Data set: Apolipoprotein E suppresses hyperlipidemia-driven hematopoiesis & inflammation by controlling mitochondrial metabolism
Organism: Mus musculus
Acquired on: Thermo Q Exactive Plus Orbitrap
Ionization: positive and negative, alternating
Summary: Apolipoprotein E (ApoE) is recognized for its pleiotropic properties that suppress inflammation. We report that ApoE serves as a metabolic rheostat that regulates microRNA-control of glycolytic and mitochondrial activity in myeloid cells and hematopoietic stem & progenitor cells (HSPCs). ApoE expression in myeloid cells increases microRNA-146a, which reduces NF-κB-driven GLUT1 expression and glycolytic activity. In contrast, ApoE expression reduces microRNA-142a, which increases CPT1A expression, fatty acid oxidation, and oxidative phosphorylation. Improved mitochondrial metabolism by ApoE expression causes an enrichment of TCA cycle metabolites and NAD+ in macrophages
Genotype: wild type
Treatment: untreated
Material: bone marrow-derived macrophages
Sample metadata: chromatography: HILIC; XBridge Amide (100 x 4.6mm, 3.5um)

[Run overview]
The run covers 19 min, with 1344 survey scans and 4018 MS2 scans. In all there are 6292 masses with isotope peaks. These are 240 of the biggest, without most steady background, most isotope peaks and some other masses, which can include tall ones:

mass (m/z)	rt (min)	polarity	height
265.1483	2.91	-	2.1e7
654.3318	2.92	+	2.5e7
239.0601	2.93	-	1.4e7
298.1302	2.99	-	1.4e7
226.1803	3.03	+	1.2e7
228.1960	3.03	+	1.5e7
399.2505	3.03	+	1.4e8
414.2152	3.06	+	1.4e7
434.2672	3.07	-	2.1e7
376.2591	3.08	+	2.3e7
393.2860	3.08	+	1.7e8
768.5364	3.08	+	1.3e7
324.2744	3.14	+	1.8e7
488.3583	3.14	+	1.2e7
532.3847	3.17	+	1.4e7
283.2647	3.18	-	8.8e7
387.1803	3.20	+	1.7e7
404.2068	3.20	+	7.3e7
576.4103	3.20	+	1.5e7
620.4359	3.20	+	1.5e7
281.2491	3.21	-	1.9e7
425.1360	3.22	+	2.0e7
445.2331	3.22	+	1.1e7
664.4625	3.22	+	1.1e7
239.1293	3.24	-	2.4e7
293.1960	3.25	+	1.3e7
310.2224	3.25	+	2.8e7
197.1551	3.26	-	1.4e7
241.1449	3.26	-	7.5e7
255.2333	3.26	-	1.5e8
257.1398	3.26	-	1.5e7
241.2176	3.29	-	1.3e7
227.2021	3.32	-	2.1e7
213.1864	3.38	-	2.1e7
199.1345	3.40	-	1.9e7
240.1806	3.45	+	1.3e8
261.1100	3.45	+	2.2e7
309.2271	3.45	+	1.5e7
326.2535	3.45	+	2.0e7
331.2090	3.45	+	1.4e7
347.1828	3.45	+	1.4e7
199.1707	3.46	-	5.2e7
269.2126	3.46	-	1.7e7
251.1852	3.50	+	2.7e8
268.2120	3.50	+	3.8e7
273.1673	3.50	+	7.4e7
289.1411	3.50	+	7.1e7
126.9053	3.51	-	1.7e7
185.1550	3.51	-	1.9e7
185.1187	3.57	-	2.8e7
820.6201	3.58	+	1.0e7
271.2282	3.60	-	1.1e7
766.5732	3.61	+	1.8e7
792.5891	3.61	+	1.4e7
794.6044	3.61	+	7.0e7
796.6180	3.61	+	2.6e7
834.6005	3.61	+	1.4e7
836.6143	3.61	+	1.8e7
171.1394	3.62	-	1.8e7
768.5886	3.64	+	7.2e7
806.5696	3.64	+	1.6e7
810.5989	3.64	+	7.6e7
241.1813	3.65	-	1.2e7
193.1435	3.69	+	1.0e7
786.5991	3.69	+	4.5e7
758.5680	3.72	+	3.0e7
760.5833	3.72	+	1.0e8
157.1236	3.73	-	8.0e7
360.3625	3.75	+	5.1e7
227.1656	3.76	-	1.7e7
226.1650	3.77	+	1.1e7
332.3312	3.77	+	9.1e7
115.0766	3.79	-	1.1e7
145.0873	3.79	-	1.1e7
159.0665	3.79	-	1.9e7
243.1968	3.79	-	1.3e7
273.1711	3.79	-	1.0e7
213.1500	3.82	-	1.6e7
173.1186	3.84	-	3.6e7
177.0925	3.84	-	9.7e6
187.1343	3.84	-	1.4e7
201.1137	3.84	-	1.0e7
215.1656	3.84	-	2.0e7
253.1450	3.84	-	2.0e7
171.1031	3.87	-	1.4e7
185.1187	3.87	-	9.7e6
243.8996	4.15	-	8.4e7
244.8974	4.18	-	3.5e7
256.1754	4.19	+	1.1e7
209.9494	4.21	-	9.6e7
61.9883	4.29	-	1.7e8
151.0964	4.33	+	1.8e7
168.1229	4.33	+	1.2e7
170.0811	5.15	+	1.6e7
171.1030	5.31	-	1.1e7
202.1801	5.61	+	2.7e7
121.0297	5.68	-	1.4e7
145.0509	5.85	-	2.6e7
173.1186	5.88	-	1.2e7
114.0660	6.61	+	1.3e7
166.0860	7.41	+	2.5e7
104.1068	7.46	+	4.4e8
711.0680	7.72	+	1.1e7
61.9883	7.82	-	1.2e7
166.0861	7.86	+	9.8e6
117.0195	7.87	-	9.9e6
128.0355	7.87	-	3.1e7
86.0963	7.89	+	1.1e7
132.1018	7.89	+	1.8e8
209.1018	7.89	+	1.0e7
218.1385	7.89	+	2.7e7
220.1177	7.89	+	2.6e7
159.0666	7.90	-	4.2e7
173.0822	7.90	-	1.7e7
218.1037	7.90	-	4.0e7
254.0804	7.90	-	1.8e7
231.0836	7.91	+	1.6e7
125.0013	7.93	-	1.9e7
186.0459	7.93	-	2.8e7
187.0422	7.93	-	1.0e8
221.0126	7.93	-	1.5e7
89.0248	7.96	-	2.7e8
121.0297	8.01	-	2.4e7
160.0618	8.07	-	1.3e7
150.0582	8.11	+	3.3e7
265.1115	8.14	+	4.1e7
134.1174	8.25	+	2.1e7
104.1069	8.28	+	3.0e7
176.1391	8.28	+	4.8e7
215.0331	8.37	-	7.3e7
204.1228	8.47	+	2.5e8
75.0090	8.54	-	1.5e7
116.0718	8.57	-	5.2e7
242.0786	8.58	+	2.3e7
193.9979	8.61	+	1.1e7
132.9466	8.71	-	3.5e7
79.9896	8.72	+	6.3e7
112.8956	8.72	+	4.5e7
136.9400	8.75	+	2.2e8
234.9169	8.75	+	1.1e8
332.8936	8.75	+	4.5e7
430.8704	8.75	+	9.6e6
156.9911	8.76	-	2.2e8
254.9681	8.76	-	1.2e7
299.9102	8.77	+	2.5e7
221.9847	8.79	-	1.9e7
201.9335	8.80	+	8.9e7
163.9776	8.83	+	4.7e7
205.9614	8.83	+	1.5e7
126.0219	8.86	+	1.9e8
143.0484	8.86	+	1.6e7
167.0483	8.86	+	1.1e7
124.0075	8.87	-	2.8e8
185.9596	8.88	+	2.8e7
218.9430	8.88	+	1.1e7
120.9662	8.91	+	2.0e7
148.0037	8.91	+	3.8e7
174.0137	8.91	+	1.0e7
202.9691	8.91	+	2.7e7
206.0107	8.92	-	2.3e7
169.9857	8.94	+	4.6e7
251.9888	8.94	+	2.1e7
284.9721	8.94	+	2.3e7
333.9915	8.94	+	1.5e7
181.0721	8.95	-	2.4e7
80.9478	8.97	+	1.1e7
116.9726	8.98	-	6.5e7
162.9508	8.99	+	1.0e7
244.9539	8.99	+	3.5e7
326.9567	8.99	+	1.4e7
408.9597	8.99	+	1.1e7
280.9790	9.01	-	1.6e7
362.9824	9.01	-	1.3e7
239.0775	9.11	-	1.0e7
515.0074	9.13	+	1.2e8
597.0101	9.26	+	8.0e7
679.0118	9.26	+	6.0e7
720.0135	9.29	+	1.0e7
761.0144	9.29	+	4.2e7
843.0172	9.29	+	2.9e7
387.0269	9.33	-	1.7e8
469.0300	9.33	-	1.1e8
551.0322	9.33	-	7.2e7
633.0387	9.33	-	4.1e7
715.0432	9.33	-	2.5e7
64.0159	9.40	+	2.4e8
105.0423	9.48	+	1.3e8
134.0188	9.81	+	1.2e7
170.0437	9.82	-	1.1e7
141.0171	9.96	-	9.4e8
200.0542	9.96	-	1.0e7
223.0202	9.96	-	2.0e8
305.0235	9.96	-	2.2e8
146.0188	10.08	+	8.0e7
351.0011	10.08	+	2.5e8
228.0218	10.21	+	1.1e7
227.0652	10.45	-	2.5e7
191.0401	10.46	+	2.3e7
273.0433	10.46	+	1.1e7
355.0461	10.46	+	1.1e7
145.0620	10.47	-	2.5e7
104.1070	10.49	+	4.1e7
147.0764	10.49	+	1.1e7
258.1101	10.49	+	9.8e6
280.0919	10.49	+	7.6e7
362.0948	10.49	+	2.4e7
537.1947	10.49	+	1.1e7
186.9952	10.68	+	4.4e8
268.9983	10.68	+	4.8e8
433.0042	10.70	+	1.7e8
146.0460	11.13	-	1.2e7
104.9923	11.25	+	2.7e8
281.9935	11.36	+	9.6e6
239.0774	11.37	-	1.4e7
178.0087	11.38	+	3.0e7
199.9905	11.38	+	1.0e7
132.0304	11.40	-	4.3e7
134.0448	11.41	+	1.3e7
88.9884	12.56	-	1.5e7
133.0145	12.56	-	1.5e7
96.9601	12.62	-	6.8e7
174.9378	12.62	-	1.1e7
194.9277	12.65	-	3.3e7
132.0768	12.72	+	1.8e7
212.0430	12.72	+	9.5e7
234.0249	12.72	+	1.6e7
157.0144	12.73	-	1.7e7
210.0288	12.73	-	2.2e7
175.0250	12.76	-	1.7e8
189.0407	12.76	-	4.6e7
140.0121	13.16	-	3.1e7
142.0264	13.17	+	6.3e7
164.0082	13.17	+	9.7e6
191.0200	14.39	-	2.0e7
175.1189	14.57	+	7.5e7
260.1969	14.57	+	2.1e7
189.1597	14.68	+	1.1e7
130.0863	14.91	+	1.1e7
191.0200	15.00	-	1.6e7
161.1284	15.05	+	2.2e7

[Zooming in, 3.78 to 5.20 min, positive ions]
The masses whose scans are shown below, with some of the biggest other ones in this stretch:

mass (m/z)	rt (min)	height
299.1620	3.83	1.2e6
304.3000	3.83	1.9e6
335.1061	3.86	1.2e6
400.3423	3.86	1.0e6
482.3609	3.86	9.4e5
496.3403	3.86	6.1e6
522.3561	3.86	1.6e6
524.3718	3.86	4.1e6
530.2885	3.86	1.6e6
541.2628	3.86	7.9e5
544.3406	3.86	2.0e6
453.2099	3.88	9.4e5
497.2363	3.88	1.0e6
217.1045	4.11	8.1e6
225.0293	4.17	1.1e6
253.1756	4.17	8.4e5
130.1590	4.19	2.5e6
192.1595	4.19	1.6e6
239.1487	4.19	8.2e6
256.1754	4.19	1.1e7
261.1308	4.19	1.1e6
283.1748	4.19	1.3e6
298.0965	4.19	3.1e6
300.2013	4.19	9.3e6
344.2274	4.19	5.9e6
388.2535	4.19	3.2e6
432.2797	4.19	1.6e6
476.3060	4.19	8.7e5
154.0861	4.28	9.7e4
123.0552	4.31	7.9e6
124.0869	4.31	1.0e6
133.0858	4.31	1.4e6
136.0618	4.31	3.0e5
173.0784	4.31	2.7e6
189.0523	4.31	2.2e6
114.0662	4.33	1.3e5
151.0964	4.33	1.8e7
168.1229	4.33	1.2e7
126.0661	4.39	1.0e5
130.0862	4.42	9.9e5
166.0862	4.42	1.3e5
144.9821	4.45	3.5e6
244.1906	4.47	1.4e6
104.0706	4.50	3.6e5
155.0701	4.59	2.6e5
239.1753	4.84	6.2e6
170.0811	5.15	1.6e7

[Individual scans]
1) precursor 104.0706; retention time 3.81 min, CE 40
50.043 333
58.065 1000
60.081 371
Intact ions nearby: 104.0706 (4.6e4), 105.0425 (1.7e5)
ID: Likely formula C4H9NO2 ([M+H]+, ion C4H10NO2+).
Structure candidates for C4H9NO2 [M+H]+, most likely first: N-Ethylglycine, CCNCC(=O)O (0.14); 2-aminobutyric acid, CCC(N)C(=O)O (0.05); Dimethylglycine, CN(C)CC(=O)O (0.04); N-Methyl-alanine, CNC(C)C(=O)O (0.03); none of these (0.74)
Peak assignments: 60.081 C3H10N+ (loss of CO2); 58.065 C3H8N+ (loss of CH2O2)

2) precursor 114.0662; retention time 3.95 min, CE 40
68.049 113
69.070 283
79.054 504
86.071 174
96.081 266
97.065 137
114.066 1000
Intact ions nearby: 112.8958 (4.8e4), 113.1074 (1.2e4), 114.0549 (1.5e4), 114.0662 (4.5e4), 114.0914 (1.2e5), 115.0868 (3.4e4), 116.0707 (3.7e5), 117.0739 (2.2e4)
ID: Ion formula C4H8N3O+; adduct and structure open. A better scan would help confirm this. The spectrum may be mixed.

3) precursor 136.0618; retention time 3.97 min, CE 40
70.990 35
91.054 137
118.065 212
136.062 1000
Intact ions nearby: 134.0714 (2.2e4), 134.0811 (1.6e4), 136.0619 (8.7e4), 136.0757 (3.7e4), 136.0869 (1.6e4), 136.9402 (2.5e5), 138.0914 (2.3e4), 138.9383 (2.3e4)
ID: Best ion formula, uncertain: C5H6N5+.

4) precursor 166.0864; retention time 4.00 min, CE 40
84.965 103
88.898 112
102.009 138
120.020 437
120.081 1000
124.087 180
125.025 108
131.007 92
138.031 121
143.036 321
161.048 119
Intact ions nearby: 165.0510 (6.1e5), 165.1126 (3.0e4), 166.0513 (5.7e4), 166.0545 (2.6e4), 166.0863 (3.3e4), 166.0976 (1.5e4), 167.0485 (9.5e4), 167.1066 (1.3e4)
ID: Tentatively Phenylalanine, NC(Cc1ccccc1)C(=O)O or a related isomer (C9H11NO2, [M+H]+). The spectrum may be mixed.
Structure candidates for C9H11NO2 [M+H]+, most likely first: Phenylalanine, NC(Cc1ccccc1)C(=O)O (0.40); phenyl-Alanine, CC(Nc1ccccc1)C(=O)O (0.04); none of these (0.56)
Peak assignments: 120.081 C8H10N+ (loss of CH2O2); 120.020 C7H4O2+•

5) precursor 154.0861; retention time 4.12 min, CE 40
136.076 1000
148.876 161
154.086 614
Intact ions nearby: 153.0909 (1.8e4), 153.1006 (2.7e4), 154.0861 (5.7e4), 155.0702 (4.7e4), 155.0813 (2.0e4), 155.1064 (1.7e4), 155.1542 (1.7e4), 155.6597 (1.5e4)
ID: Likely formula C8H11NO2 ([M+H]+, ion C8H12NO2+). A better scan would help confirm this.
Structure candidates for C8H11NO2 [M+H]+, most likely first: 4-Deoxypyridoxine, Cc1ncc(CO)c(C)c1O (0.45); 2-(2-hydroxyethyl)-6-methylpyridin-3-ol, Cc1ccc(O)c(CCO)n1 (in silico) (0.04); none of these (0.51)
Peak assignments: 154.086 precursor; 136.076 C8H10NO+ (loss of H2O)

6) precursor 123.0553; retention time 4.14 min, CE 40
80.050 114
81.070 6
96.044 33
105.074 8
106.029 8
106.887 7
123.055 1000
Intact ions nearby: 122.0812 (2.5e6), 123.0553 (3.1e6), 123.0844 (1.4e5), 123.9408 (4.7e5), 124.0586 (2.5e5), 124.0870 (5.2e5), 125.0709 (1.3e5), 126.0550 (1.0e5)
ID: Likely Nicotinamide, NC(=O)c1cccnc1 or a close isomer (C6H6N2O, [M+H]+). Class: Pyridines and derivatives.
Structure candidates for C6H6N2O [M+H]+, most likely first: Nicotinamide, NC(=O)c1cccnc1 (0.43); none of these (0.57)
Peak assignments: 123.055 precursor; 106.029 C6H4NO+ (loss of NH3); 96.044 C5H6NO+ (loss of HCN); 80.050 C5H6N+ (loss of HNCO)

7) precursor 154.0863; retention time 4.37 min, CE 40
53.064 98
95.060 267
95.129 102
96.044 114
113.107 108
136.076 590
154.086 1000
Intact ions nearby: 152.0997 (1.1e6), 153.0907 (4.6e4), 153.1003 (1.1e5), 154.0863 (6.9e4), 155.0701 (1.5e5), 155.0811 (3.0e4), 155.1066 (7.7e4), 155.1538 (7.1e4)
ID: Ion formula C8H12NO2+; adduct and structure open.
Structure candidates for C8H11NO2 [M+H]+, most likely first: 4-Deoxypyridoxine, Cc1ncc(CO)c(C)c1O (0.08); Dopamine, NCCc1ccc(O)c(O)c1 (0.08); none of these (0.84)
Peak assignments: 154.086 precursor; 136.076 C8H10NO+ (loss of H2O); 96.044 C5H6NO+ (loss of C3H6O)

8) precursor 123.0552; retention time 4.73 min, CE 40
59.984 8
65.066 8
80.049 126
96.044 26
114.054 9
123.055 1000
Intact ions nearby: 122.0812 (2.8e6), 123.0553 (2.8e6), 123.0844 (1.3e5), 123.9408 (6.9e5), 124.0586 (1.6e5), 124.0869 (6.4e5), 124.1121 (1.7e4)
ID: Likely formula C6H6N2O ([M+H]+, ion C6H7N2O+).
Peak assignments: 123.055 precursor; 96.044 C5H6NO+ (loss of HCN); 80.049 C5H6N+ (loss of HNCO)

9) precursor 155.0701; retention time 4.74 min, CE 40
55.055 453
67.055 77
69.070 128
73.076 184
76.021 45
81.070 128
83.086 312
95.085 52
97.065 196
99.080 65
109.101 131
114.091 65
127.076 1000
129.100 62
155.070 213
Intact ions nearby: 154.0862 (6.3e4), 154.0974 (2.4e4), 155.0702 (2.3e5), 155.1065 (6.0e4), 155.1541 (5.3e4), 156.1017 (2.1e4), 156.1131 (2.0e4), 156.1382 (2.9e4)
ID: Ion formula C8H11O3+; adduct and structure open.
Peak assignments: 155.070 precursor; 127.076 C7H11O2+ (loss of CO); 99.080 C6H11O+ (loss of C2O2); 97.065 C6H9O+ (loss of C2H2O2); 83.086 C6H11+ (loss of C2O3); 81.070 C6H9+ (loss of C2H2O3); 69.070 C5H9+ (loss of C3H2O3); 67.055 C5H7+ (loss of C3H4O3); 55.055 C4H7+ (loss of C4H4O3)

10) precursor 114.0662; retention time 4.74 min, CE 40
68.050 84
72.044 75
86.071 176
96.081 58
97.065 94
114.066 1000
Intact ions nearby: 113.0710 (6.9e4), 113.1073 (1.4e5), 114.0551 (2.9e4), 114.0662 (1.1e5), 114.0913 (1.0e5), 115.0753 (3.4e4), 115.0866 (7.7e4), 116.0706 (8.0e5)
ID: Likely formula C4H7N3O ([M+H]+, ion C4H8N3O+). The spectrum may be mixed.
Structure candidates for C4H7N3O [M+H]+, most likely first: Creatinine, Cn1cc(O)nc1N (0.24); 1-amino-4,6-dihydropyrimidin-5-one, NN1C=NCC(=O)C1 (0.03); none of these (0.73)
Peak assignments: 114.066 precursor; 86.071 C3H8N3+ (loss of CO); 72.044 C3H6NO+ (loss of CH2N2)

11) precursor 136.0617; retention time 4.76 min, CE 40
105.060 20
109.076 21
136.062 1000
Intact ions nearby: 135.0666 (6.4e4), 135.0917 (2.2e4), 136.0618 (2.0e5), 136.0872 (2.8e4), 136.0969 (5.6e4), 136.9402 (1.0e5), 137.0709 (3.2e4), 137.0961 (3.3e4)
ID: Best ion formula, uncertain: C5H6N5+. A better scan would help confirm this.

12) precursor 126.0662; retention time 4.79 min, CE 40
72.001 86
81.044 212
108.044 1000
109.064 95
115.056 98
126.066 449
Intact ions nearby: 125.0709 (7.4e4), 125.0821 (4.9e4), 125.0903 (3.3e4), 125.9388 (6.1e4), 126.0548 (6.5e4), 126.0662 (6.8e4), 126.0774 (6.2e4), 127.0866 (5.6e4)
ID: Best ion formula, uncertain: C5H8N3O+. A better scan would help confirm this. The spectrum may be mixed.

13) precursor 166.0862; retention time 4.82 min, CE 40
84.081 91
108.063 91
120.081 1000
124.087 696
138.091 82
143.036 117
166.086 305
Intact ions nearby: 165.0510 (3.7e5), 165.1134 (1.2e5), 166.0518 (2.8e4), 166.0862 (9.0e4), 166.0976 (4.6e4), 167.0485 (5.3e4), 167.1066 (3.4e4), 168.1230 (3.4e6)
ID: Tentatively Phenylalanine, NC(Cc1ccccc1)C(=O)O or a related isomer (C9H11NO2, [M+H]+). The spectrum may be mixed.
Structure candidates for C9H11NO2 [M+H]+, most likely first: Phenylalanine, NC(Cc1ccccc1)C(=O)O (0.45); none of these (0.55)
Peak assignments: 166.086 precursor; 138.091 C8H12NO+ (loss of CO); 120.081 C8H10N+ (loss of CH2O2); 84.081 C5H10N+ (loss of C4H2O2)

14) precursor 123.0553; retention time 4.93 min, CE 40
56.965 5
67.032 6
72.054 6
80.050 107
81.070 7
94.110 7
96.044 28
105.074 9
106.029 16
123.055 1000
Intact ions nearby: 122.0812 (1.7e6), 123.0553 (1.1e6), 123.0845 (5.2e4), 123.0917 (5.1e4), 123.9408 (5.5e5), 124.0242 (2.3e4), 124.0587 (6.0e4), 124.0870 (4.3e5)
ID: Likely Nicotinamide, NC(=O)c1cccnc1 (C6H6N2O, [M+H]+). Class: Pyridines and derivatives.
Structure candidates for C6H6N2O [M+H]+, most likely first: Nicotinamide, NC(=O)c1cccnc1 (0.89); none of these (0.11)
Peak assignments: 123.055 precursor; 106.029 C6H4NO+ (loss of NH3); 96.044 C5H6NO+ (loss of HCN); 80.050 C5H6N+ (loss of HNCO)

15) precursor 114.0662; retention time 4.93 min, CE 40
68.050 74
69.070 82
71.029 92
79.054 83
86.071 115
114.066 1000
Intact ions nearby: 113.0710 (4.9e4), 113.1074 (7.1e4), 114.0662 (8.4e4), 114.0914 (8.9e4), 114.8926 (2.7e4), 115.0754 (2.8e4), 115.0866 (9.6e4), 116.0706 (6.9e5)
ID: Likely formula C4H7N3O ([M+H]+, ion C4H8N3O+). The spectrum may be mixed.

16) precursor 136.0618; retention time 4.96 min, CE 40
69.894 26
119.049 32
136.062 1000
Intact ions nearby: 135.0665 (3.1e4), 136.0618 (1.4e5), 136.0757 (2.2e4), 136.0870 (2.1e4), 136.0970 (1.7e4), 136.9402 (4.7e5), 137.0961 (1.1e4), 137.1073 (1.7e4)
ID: Ion formula C5H6N5+; adduct and structure open. A better scan would help confirm this.

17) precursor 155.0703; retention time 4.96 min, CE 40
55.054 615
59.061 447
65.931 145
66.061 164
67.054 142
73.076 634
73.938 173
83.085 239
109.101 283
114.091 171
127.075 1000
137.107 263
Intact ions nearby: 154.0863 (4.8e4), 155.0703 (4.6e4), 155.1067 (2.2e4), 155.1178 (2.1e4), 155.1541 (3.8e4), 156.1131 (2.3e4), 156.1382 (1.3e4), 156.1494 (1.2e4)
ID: Best ion formula, uncertain: C8H11O3+. The spectrum may be mixed.

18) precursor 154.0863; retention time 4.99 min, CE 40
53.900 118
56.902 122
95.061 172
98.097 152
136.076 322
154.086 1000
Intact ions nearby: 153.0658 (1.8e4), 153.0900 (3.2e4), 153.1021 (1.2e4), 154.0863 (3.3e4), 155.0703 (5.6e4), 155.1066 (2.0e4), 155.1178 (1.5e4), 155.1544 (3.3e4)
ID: Likely formula C8H11NO2 ([M+H]+, ion C8H12NO2+).
Structure candidates for C8H11NO2 [M+H]+, most likely first: 4-Deoxypyridoxine, Cc1ncc(CO)c(C)c1O (0.24); 4-amino-1-methyl-8-oxabicyclo[3.2.1]oct-3-en-2-one, CC12CCC(O1)C(N)=CC2=O (0.03); none of these (0.73)
Peak assignments: 154.086 precursor; 136.076 C8H10NO+ (loss of H2O); 98.097 C6H12N+ (loss of C2O2)

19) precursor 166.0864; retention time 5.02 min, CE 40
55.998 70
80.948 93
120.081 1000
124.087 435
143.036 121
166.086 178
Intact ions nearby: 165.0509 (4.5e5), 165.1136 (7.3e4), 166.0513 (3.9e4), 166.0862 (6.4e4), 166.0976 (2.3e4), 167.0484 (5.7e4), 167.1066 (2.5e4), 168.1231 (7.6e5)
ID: Likely formula C9H11NO2 ([M+H]+, ion C9H12NO2+). The spectrum may be mixed.
Structure candidates for C9H11NO2 [M+H]+, most likely first: Phenylalanine, NC(Cc1ccccc1)C(=O)O (0.30); none of these (0.70)
Peak assignments: 166.086 precursor; 120.081 C8H10N+ (loss of CH2O2)

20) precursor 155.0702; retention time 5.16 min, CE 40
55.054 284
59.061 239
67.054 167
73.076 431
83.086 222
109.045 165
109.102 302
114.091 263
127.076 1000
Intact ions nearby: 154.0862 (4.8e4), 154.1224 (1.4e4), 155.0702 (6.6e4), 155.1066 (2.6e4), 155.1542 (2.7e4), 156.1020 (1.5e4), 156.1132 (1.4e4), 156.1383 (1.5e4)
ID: Ion formula C8H11O3+; adduct and structure open.
Peak assignments: 127.076 C7H11O2+ (loss of CO); 83.086 C6H11+ (loss of C2O3); 67.054 C5H7+ (loss of C3H4O3); 55.054 C4H7+ (loss of C4H4O3)

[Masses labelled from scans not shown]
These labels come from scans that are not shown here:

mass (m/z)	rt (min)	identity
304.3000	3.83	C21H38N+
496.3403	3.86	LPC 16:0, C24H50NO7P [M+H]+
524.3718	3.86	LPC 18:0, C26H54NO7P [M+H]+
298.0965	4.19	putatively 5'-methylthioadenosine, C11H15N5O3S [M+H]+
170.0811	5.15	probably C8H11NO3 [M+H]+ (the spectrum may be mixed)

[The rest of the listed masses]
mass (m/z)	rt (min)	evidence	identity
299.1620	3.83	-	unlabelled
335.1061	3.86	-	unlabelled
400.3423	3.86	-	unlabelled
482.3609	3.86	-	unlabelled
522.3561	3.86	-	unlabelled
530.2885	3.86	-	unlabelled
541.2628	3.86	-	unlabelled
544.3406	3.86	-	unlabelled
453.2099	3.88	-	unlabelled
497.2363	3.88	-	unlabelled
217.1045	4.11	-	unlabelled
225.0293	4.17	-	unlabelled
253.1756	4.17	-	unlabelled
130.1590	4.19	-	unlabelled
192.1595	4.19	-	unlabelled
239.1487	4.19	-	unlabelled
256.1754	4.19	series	likely a PEG-type polymer or detergent, in a series 44.026 Da apart in neutral mass
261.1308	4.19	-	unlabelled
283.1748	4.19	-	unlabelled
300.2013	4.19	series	likely a PEG-type polymer or detergent, in a series 44.026 Da apart in neutral mass
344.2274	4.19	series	likely a PEG-type polymer or detergent, in a series 44.026 Da apart in neutral mass
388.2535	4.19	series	likely a PEG-type polymer or detergent, in a series 44.026 Da apart in neutral mass
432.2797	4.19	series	likely a PEG-type polymer or detergent, in a series 44.026 Da apart in neutral mass
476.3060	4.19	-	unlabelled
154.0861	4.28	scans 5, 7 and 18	probably C8H11NO2 [M+H]+
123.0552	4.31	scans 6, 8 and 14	likely Nicotinamide or an isomer, C6H6N2O [M+H]+
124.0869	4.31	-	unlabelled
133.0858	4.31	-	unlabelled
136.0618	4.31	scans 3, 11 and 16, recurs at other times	tentatively C5H6N5+ (perhaps background, or a peak's tail)
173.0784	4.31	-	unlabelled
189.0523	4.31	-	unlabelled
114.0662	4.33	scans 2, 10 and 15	probably C4H7N3O [M+H]+ (the spectrum may be mixed)
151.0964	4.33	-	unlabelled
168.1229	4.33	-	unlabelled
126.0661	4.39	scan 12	tentatively C5H8N3O+ (the spectrum may be mixed)
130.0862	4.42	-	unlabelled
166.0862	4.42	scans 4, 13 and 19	tentatively Phenylalanine or an isomer, C9H11NO2 [M+H]+ (the spectrum may be mixed)
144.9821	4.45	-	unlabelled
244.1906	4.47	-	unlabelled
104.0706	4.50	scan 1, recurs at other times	probably C4H9NO2 [M+H]+ (perhaps background, or a peak's tail)
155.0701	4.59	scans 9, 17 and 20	C8H11O3+
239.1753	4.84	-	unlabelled